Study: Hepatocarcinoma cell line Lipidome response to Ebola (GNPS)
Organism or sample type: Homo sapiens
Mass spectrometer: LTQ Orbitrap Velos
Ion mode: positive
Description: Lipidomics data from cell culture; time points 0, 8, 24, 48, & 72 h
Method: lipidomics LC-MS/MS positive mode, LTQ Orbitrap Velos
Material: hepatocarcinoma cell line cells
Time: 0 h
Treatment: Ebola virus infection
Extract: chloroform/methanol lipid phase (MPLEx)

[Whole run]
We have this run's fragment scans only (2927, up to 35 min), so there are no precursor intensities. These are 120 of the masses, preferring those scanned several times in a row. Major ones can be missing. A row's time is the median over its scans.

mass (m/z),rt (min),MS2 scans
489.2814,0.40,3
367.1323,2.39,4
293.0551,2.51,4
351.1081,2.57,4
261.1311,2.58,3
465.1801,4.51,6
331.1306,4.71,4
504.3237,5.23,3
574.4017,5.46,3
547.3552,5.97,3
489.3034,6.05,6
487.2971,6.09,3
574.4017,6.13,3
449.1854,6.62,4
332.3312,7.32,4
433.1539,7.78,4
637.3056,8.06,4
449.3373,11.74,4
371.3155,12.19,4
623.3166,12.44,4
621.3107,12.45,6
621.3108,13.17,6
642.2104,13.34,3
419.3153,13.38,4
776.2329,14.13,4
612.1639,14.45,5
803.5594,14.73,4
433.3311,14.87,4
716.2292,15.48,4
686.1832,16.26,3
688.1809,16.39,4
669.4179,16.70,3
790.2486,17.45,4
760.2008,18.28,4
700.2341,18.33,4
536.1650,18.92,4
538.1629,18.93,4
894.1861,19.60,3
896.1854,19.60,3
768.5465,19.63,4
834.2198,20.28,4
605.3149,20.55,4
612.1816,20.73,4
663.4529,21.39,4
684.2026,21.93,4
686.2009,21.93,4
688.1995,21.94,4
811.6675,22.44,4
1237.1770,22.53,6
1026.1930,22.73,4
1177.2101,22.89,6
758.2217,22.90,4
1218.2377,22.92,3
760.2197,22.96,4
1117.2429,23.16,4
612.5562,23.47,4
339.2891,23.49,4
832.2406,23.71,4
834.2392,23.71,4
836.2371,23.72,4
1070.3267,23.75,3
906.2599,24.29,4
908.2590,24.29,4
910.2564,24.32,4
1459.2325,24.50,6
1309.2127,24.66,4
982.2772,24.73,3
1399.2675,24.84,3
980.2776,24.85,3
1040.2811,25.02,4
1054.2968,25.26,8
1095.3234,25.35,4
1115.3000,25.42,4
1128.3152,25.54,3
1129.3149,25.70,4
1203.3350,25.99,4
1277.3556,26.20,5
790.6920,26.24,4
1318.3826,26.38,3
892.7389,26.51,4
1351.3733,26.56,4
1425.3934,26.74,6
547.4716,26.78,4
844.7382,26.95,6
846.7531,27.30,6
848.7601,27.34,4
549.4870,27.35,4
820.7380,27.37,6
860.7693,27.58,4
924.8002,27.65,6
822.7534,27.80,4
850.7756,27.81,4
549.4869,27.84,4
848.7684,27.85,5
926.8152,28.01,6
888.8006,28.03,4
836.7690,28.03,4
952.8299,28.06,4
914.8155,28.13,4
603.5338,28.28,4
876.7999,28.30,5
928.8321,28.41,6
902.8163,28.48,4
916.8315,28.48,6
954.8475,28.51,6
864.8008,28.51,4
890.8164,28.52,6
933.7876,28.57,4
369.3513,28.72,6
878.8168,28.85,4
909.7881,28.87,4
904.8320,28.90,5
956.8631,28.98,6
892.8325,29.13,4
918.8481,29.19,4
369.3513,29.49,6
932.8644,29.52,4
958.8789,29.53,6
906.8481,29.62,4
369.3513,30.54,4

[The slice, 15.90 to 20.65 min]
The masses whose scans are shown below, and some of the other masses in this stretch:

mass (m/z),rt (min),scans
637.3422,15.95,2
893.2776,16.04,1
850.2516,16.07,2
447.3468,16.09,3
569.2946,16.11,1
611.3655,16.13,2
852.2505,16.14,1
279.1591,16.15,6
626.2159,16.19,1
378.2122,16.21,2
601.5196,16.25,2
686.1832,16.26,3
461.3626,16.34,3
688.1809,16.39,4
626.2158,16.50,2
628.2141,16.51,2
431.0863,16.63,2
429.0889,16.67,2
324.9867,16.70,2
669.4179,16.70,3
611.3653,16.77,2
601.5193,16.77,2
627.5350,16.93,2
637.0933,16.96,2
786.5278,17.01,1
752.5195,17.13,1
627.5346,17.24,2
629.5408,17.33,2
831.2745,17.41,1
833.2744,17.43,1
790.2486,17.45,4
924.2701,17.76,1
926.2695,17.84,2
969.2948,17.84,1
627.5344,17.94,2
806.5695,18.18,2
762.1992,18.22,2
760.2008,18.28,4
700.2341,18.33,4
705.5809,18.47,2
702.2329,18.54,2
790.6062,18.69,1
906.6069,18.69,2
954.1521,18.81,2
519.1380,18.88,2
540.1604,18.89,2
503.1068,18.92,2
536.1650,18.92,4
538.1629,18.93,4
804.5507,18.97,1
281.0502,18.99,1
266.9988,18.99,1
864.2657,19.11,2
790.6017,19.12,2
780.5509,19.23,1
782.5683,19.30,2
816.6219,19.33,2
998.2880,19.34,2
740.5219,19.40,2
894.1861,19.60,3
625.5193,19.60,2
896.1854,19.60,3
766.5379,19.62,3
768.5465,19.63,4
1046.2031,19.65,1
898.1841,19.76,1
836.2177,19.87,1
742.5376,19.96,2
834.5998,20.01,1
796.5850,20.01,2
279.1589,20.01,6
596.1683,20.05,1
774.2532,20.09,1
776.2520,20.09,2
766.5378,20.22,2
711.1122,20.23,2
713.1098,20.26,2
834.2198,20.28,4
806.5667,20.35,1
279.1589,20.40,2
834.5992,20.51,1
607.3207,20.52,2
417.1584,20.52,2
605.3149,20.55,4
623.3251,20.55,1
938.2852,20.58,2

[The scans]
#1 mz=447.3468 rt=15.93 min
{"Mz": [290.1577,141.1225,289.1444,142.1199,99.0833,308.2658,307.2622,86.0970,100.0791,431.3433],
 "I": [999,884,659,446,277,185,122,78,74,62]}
Ion formula probably C28H47O4+. A better scan would help confirm this. Some main peaks are unassigned, so the spectrum may be mixed.

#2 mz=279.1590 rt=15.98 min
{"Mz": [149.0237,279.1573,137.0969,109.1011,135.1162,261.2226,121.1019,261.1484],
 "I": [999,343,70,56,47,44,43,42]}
Likely formula C16H22O4 ([M+H]+, ion C16H23O4+). (p = 0.85). Class: Benzene and substituted derivatives.
Peaks:
- 109.1011 C8H13+
- 121.1019 C9H13+
- 135.1162 C10H15+
- 137.0969 C9H13O+
- 149.0237 C8H5O3+
- 261.1484 C16H21O3+
- 279.1573 precursor
Chance of each structure for C16H22O4 [M+H]+:
- 0.10 Dibutyl phthalate, CCCCOC(=O)c1ccccc1C(=O)OCCCC
- 0.05 Diisobutyl phthalate, CC(C)COC(=O)c1ccccc1C(=O)OCC(C)C
- 0.05 Octyl hydrogen phthalate, CCCCCCCCOC(=O)c1ccccc1C(=O)O
- 0.80 other

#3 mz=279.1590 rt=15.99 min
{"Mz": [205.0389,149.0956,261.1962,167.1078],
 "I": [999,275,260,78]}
Composition C16H23O4+; not identified further. A better scan would help confirm this. Some main peaks are unassigned, so the spectrum may be mixed.

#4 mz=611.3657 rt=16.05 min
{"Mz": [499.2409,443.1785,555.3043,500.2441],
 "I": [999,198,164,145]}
Ion formula probably C40H52O3P+. (p = 0.66).
Peaks:
- 443.1785 C28H28O3P+
- 499.2409 C32H36O3P+
- 555.3043 C36H44O3P+
Chance of each structure for C40H51O3P [M+H]+:
- 0.10 CC(C)(C)c1ccc(OP(Oc2ccc(-c3ccccc3)cc2)Oc2ccc(C(C)(C)C)cc2C(C)(C)C)c(C(C)(C)C)c1 (in silico)
- 0.90 other

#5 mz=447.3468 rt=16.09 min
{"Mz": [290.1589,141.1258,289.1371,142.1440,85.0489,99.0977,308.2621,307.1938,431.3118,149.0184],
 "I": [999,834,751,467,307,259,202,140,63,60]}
Ion formula probably C28H47O4+. A better scan would help confirm this. Some main peaks are unassigned, so the spectrum may be mixed.

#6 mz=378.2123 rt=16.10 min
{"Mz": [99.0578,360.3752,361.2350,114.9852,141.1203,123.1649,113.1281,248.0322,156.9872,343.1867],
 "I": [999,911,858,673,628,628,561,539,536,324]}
No formula scored well. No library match.

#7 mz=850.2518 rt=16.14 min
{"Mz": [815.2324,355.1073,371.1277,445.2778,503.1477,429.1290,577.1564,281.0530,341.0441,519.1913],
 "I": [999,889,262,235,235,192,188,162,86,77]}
Reads as siloxane background ion. A better scan would help confirm this. (p = 0.93)

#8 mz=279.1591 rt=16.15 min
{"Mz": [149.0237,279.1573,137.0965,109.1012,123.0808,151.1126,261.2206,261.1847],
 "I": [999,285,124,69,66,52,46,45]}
Likely formula C16H22O4 ([M+H]+, ion C16H23O4+). (p = 0.95). Class: Benzene and substituted derivatives.
Peaks:
- 109.1012 C8H13+
- 123.0808 C8H11O+
- 137.0965 C9H13O+
- 149.0237 C8H5O3+
- 151.1126 C10H15O+
- 279.1573 precursor

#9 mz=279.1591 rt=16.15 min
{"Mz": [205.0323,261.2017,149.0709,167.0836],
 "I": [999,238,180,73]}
Composition C16H23O4+; not identified further. A better scan would help confirm this. Some main peaks are unassigned, so the spectrum may be mixed.

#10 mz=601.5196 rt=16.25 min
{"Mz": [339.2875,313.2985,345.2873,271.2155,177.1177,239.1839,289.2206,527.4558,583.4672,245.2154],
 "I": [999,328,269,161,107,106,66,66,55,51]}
Ion formula probably C39H69O4+. A better scan would help confirm this.

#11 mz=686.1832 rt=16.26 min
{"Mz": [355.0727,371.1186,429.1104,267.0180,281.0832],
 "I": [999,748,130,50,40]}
Reads as siloxane background ion. A better scan would help confirm this. (p = 0.93)

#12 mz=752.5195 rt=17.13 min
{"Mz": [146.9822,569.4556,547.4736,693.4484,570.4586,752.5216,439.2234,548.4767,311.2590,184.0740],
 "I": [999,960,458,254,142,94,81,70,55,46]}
Likely formula C40H76NO8P ([M+Na]+, ion C40H76NNaO8P+). (p = 0.81).
Peaks:
- 146.9822 C2H5NaO4P+
- 311.2590 C19H35O3+
- 439.2234 C21H37NaO6P+
- 547.4736 C35H63O4+
- 693.4484 C37H67NaO8P+
- 752.5216 precursor

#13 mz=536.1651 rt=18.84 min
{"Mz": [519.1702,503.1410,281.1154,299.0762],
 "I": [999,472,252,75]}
Reads as siloxane background ion. A better scan would help confirm this. (p = 0.93)

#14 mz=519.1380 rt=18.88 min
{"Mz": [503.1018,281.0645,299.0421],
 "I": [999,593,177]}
Reads as siloxane background ion. A better scan would help confirm this. (p = 0.93)

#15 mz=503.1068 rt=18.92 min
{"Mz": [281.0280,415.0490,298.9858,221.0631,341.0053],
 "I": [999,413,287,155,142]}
Reads as siloxane background ion. A better scan would help confirm this. (p = 0.93)

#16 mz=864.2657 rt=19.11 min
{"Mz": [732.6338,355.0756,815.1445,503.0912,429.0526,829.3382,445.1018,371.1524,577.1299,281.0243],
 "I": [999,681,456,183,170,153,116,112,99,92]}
Reads as siloxane background ion. A better scan would help confirm this. (p = 0.93)

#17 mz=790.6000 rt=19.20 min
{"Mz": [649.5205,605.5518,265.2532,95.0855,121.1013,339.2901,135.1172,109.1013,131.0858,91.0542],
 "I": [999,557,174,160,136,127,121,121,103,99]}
Small ions: 135.1172 C10H15+, 131.0858 C10H11+, 121.1013 C9H13+, 109.1013 C8H13+, 95.0855 C7H11+, 91.0542 C7H7+. No formula scored well. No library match.

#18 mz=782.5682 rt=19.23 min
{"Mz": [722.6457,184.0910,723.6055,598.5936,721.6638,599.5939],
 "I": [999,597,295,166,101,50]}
Ion formula probably C44H81NO8P+. A better scan would help confirm this. Some main peaks are unassigned, so the spectrum may be mixed.

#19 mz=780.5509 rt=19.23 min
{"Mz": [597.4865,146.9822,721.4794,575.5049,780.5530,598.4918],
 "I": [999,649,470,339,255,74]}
Likely formula C42H80NO8P ([M+Na]+, ion C42H80NNaO8P+). (p = 0.83). Class: Glycerophospholipids.
Peaks:
- 146.9822 C2H5NaO4P+
- 575.5049 C37H67O4+
- 721.4794 C39H71NaO8P+
- 780.5530 precursor

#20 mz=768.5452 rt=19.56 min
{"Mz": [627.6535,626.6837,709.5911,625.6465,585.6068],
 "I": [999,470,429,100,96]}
Ion formula probably C43H77NO8P+. The selected precursor is its M+2 isotope peak.

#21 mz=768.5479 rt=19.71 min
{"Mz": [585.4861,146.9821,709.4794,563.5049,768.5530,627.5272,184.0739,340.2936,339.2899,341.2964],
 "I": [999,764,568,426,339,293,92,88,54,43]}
Ion formula probably C41H80NNaO8P+. (p = 0.74). Class: Glycerophospholipids.
Peaks:
- 146.9821 C2H5NaO4P+
- 339.2899 C21H39O3+
- 563.5049 C36H67O4+
- 585.4861 C36H66NaO4+
- 709.4794 C38H71NaO8P+
- 768.5530 precursor

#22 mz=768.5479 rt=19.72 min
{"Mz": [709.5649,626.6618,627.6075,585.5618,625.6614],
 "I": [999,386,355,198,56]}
Ion formula probably C41H80NNaO8P+. A better scan would help confirm this.

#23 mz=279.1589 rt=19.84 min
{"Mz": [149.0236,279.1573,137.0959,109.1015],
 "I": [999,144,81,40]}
Tentatively Dibutyl phthalate, CCCCOC(=O)c1ccccc1C(=O)OCCCC or a related isomer (C16H22O4, [M+H]+). (p = 0.50). Class: Benzene and substituted derivatives.
Peaks:
- 109.1015 C8H13+
- 137.0959 C9H13O+
- 149.0236 C8H5O3+
- 279.1573 precursor

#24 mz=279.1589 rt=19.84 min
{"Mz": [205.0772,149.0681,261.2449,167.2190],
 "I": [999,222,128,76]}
Composition C16H23O4+; not identified further. A better scan would help confirm this. Some main peaks are unassigned, so the spectrum may be mixed.

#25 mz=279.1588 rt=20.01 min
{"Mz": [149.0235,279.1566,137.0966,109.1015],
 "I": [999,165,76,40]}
Tentatively Dibutyl phthalate, CCCCOC(=O)c1ccccc1C(=O)OCCCC or a related isomer (C16H22O4, [M+H]+). (p = 0.51). Class: Benzene and substituted derivatives.
Peaks:
- 109.1015 C8H13+
- 137.0966 C9H13O+
- 149.0235 C8H5O3+
- 279.1566 precursor

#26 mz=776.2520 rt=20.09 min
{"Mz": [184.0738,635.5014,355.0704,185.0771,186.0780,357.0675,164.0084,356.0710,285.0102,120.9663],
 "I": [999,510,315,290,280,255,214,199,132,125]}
Reads as siloxane background ion. A better scan would help confirm this. (p = 0.93)

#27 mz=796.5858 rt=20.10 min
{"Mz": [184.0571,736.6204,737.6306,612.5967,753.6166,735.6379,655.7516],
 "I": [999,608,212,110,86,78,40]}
Ion formula probably C45H83NO8P+. A better scan would help confirm this.

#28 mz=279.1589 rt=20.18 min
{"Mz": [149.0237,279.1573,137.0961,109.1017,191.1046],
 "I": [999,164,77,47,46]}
Likely formula C16H22O4 ([M+H]+, ion C16H23O4+). (p = 0.90). Class: Benzene and substituted derivatives. A better scan would help confirm this.
Peaks:
- 109.1017 C8H13+
- 137.0961 C9H13O+
- 149.0237 C8H5O3+
- 279.1573 precursor
Chance of each structure for C16H22O4 [M+H]+:
- 0.29 Dibutyl phthalate, CCCCOC(=O)c1ccccc1C(=O)OCCCC
- 0.05 Octyl hydrogen phthalate, CCCCCCCCOC(=O)c1ccccc1C(=O)O
- 0.05 Diisobutyl phthalate, CC(C)COC(=O)c1ccccc1C(=O)OCC(C)C
- 0.61 other

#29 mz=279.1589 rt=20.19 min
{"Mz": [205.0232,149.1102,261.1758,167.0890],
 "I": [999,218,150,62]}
Composition C16H23O4+; not identified further. A better scan would help confirm this. Some main peaks are unassigned, so the spectrum may be mixed.

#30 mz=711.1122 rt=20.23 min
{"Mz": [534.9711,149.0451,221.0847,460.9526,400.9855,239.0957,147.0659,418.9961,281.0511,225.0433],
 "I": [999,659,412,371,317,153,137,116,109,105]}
Reads as siloxane background ion. (p = 0.95)

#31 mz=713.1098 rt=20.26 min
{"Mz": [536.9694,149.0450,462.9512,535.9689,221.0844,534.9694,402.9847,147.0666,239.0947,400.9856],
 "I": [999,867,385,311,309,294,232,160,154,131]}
Small ions: 149.0450 C5H9O5+, 147.0666 C7H7N4+. No formula scored well. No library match.

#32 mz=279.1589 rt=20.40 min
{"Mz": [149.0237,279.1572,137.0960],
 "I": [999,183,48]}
Tentatively Dibutyl phthalate, CCCCOC(=O)c1ccccc1C(=O)OCCCC or a related isomer (C16H22O4, [M+H]+). (p = 0.50). Class: Benzene and substituted derivatives.
Peaks:
- 137.0960 C9H13O+
- 149.0237 C8H5O3+
- 279.1572 precursor

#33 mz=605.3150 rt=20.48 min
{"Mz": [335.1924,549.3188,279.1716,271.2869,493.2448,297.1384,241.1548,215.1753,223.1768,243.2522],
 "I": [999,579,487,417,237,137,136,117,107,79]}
Composition C33H51O6P2+; not identified further. A better scan would help confirm this.

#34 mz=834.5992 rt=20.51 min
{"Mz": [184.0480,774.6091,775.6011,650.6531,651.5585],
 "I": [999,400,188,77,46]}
Composition C48H85NO8P+; not identified further. A better scan would help confirm this.

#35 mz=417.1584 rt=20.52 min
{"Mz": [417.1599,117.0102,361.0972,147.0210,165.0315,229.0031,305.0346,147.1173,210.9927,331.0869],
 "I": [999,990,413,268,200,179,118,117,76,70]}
Tentatively CC(C)(C)c1ccc(OP2OCC3(COP(O)OC3)CO2)c(C(C)(C)C)c1 (C19H30O6P2, [M+H]+). (p = 0.57).
Peaks:
- 147.0210 C5H8O3P+
- 147.1173 C11H15+
- 210.9927 C5H9O5P2+
- 229.0031 C5H11O6P2+
- 305.0346 C11H15O6P2+
- 331.0869 C14H21O5P2+
- 361.0972 C15H23O6P2+
- 417.1599 precursor
Chance of each structure for C19H30O6P2 [M+H]+:
- 0.57 CC(C)(C)c1ccc(OP2OCC3(COP(O)OC3)CO2)c(C(C)(C)C)c1
- 0.03 CC(C)(C)c1cccc(C(C)(C)C)c1OP1OCC2(COP(O)OC2)CO1 (in silico)
- 0.40 other

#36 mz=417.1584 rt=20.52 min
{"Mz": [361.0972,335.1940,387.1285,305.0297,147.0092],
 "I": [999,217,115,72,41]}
Ion formula probably C22H26ClN2O4+. A better scan would help confirm this.

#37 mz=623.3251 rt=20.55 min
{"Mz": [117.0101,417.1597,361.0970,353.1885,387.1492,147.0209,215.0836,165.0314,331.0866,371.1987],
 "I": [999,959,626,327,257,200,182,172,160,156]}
Ion formula probably C33H53O7P2+. Another ion of the same compound would help confirm this. (p = 0.90).
Peaks:
- 147.0209 C5H8O3P+
- 165.0314 C5H10O4P+
- 215.0836 C10H16O3P+
- 331.0866 C14H21O5P2+
- 353.1885 C19H30O4P+
- 361.0970 C15H23O6P2+
- 387.1492 C18H29O5P2+
- 417.1597 C19H31O6P2+

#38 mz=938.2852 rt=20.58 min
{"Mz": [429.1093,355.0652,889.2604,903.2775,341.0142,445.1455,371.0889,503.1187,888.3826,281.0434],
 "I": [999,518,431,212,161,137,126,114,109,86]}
Reads as siloxane background ion. A better scan would help confirm this. (p = 0.93)

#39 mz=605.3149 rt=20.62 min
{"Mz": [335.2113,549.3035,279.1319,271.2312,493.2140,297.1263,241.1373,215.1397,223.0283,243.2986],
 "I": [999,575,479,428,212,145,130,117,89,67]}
Composition C33H51O6P2+; not identified further. A better scan would help confirm this.

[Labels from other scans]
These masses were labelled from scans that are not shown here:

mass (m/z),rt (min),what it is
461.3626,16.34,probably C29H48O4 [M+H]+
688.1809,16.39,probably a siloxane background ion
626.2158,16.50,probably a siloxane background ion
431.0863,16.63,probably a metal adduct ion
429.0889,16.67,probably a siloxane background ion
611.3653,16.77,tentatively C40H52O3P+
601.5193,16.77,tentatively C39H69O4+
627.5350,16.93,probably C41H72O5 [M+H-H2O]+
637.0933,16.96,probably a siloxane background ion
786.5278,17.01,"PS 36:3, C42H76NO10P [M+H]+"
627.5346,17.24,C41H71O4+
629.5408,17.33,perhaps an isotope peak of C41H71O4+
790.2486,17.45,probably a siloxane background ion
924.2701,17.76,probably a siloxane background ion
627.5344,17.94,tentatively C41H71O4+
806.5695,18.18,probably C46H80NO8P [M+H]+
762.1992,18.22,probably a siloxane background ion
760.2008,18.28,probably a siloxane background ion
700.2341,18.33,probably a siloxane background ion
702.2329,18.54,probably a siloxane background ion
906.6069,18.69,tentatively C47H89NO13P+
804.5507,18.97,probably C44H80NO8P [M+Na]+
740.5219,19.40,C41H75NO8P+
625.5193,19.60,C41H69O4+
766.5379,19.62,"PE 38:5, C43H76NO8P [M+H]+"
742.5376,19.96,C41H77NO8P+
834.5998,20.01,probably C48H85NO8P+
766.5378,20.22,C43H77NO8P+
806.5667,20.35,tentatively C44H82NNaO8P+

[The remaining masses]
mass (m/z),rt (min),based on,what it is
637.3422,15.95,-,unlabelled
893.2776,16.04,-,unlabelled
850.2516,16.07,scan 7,probably a siloxane background ion
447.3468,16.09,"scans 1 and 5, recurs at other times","tentatively C28H47O4+ (the spectrum may be mixed) (perhaps background, or a peak's tail)"
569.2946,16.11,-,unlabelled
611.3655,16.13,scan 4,tentatively C40H52O3P+
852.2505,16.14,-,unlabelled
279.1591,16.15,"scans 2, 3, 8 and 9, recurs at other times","probably C16H22O4 [M+H]+ (perhaps background, or a peak's tail)"
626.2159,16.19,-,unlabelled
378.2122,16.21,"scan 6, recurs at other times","unlabelled (perhaps background, or a peak's tail)"
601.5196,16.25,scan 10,tentatively C39H69O4+
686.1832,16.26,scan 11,probably a siloxane background ion
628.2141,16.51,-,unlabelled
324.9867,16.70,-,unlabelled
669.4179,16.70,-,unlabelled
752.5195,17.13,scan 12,probably C40H76NO8P [M+Na]+
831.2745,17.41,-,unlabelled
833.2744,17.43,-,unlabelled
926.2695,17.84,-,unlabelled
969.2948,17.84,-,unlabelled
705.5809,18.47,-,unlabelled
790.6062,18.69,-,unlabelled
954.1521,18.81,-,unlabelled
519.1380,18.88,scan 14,probably a siloxane background ion
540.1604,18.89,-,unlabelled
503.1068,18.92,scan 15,probably a siloxane background ion
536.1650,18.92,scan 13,probably a siloxane background ion
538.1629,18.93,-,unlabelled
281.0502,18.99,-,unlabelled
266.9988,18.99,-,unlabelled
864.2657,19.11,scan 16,probably a siloxane background ion
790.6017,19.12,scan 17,unlabelled
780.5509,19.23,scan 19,probably C42H80NO8P [M+Na]+
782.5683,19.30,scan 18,tentatively C44H81NO8P+ (the spectrum may be mixed)
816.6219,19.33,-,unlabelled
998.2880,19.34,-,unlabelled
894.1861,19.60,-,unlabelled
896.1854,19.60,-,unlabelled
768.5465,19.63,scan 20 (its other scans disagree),perhaps an isotope peak of C43H77NO8P+
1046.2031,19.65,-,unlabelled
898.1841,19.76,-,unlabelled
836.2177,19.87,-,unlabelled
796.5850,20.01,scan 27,tentatively C45H83NO8P+
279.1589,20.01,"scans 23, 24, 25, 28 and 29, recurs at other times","tentatively Dibutyl phthalate or an isomer, C16H22O4 [M+H]+, usually a lab contaminant (perhaps background, or a peak's tail)"
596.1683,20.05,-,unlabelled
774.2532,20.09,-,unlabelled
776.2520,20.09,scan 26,probably a siloxane background ion
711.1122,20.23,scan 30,probably a siloxane background ion
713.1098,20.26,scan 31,unlabelled
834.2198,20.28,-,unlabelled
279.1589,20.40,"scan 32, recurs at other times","tentatively Dibutyl phthalate or an isomer, C16H22O4 [M+H]+, usually a lab contaminant (perhaps background, or a peak's tail)"
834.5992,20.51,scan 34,probably C48H85NO8P+
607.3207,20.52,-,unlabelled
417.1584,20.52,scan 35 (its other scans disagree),"tentatively CC(C)(C)c1ccc(OP2OCC3(COP(O)OC3)CO2)c(C(C)(C)C)c1, C19H30O6P2 [M+H]+, usually a lab contaminant"
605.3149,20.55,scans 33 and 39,probably C33H51O6P2+
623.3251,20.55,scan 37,tentatively C33H53O7P2+
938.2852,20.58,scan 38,probably a siloxane background ion